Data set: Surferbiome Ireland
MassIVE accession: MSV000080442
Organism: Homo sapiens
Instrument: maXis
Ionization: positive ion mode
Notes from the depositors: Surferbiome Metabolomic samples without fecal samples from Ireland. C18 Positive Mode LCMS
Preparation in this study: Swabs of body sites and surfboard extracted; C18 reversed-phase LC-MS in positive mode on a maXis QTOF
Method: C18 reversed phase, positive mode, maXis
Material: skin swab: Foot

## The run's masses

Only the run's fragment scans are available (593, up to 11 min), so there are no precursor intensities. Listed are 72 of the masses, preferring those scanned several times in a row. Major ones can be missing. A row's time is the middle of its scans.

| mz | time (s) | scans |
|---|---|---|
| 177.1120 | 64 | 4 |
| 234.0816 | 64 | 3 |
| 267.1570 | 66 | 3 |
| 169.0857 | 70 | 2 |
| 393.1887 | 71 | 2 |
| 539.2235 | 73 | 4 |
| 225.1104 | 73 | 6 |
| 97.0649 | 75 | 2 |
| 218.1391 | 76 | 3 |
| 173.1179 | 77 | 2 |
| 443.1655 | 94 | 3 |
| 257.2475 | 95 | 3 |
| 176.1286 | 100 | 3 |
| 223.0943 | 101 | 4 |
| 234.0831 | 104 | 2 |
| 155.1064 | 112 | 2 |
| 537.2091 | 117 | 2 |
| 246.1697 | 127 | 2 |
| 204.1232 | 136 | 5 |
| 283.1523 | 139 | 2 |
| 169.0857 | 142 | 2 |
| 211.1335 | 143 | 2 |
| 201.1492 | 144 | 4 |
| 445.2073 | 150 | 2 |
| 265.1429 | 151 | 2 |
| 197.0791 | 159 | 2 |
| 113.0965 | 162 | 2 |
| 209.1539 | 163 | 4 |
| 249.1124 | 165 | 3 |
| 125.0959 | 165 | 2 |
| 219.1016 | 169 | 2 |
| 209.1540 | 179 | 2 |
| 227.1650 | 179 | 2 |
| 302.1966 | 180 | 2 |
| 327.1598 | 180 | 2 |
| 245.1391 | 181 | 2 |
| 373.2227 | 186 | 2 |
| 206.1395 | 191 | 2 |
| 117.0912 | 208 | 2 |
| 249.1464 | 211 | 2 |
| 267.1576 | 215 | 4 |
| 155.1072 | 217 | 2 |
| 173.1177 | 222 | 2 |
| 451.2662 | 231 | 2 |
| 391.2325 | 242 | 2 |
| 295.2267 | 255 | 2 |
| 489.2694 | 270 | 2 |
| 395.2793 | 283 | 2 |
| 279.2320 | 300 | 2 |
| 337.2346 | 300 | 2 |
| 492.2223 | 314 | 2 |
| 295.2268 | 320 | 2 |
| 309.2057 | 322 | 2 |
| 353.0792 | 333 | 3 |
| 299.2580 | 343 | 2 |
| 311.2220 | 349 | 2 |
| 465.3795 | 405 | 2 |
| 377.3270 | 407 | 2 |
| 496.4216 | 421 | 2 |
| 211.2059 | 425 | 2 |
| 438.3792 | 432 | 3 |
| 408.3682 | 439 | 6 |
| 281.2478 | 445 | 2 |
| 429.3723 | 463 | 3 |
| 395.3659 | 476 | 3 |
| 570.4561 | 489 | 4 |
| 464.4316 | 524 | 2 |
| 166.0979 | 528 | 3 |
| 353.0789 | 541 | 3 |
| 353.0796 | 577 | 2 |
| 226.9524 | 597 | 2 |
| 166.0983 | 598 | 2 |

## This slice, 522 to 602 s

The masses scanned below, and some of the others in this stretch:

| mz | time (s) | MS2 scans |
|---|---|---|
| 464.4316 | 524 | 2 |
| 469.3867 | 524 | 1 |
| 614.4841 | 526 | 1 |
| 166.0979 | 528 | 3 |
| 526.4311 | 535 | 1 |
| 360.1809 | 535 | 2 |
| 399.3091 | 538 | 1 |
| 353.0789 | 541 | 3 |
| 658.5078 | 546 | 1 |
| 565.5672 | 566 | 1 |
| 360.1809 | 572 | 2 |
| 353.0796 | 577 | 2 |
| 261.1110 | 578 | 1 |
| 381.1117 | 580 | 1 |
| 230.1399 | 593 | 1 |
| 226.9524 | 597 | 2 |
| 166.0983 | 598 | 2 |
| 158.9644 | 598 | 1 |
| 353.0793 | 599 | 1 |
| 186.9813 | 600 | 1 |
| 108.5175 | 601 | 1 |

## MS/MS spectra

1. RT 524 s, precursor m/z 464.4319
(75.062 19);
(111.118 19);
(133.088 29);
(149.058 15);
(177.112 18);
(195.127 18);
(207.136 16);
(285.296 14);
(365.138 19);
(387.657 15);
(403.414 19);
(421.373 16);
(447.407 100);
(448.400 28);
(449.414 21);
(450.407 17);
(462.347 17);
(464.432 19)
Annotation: Ion formula probably C26H58NO5+. Some main peaks are unassigned, so the spectrum may be mixed.

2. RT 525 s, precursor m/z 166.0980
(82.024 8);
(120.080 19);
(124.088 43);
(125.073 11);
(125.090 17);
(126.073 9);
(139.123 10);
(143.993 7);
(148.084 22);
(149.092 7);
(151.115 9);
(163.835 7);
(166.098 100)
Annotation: Neutral losses: C2H2O to 124.088. The ion is C8H12N3O+. This scan alone may not settle the call.

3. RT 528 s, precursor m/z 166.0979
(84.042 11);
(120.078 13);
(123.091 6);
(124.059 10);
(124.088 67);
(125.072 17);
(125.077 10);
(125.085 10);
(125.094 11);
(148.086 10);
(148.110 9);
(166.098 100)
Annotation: Neutral losses: C2H2O to 124.088. Ion formula probably C8H12N3O+. This scan alone may not settle the call.

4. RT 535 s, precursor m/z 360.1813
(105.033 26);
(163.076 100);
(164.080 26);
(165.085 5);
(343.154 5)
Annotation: The ion is C20H26NO5+. This scan alone may not settle the call.

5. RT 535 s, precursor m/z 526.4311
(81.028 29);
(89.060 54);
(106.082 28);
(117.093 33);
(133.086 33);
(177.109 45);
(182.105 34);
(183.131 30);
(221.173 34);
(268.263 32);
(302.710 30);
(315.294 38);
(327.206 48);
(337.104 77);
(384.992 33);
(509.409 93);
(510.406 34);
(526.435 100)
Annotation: Ion formula probably C27H60NO8+. This spectrum alone may not be enough to confirm it.

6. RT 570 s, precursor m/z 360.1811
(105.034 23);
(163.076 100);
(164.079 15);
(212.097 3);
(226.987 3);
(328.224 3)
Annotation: Ion formula probably C20H26NO5+. This scan alone may not settle the call.

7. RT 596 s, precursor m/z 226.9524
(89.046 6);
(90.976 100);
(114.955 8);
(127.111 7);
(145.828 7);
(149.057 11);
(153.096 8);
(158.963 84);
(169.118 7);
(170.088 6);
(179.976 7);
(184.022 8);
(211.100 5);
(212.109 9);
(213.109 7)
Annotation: Likely salt cluster ion.

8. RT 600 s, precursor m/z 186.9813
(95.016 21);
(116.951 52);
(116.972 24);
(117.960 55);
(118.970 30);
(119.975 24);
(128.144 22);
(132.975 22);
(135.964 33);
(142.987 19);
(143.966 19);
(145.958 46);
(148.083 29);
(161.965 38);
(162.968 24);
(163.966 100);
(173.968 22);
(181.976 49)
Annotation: No annotation.

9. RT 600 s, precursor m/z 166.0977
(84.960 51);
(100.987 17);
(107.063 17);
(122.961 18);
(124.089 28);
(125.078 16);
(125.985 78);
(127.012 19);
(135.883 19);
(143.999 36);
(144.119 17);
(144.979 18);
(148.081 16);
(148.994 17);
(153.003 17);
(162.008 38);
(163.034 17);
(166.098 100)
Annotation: Ion formula probably C8H12N3O+. This scan alone may not settle the call. Some main peaks are unassigned, so the spectrum may be mixed.

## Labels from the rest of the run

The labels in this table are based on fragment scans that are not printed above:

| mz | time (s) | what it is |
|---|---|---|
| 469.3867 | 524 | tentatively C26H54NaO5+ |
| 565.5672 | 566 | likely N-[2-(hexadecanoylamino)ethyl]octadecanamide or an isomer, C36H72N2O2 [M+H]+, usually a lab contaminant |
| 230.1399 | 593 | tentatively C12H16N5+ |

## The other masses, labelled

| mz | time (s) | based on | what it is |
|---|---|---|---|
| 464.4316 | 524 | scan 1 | tentatively C26H58NO5+ (the spectrum may be mixed) |
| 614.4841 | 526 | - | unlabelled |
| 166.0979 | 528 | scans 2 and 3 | probably C8H12N3O+ |
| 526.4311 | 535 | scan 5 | tentatively C27H60NO8+ |
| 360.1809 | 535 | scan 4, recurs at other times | probably C20H26NO5+ (perhaps background, or a peak's tail) |
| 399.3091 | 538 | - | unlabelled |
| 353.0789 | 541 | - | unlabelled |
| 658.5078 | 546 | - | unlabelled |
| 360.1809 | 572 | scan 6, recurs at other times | tentatively C20H26NO5+ (perhaps background, or a peak's tail) |
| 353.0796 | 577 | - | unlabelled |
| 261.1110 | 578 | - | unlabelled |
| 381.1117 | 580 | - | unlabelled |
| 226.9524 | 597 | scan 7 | probably a salt cluster ion |
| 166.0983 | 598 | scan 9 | tentatively C8H12N3O+ (the spectrum may be mixed) |
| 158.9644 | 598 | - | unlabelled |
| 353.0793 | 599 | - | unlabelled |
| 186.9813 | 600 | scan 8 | unlabelled |
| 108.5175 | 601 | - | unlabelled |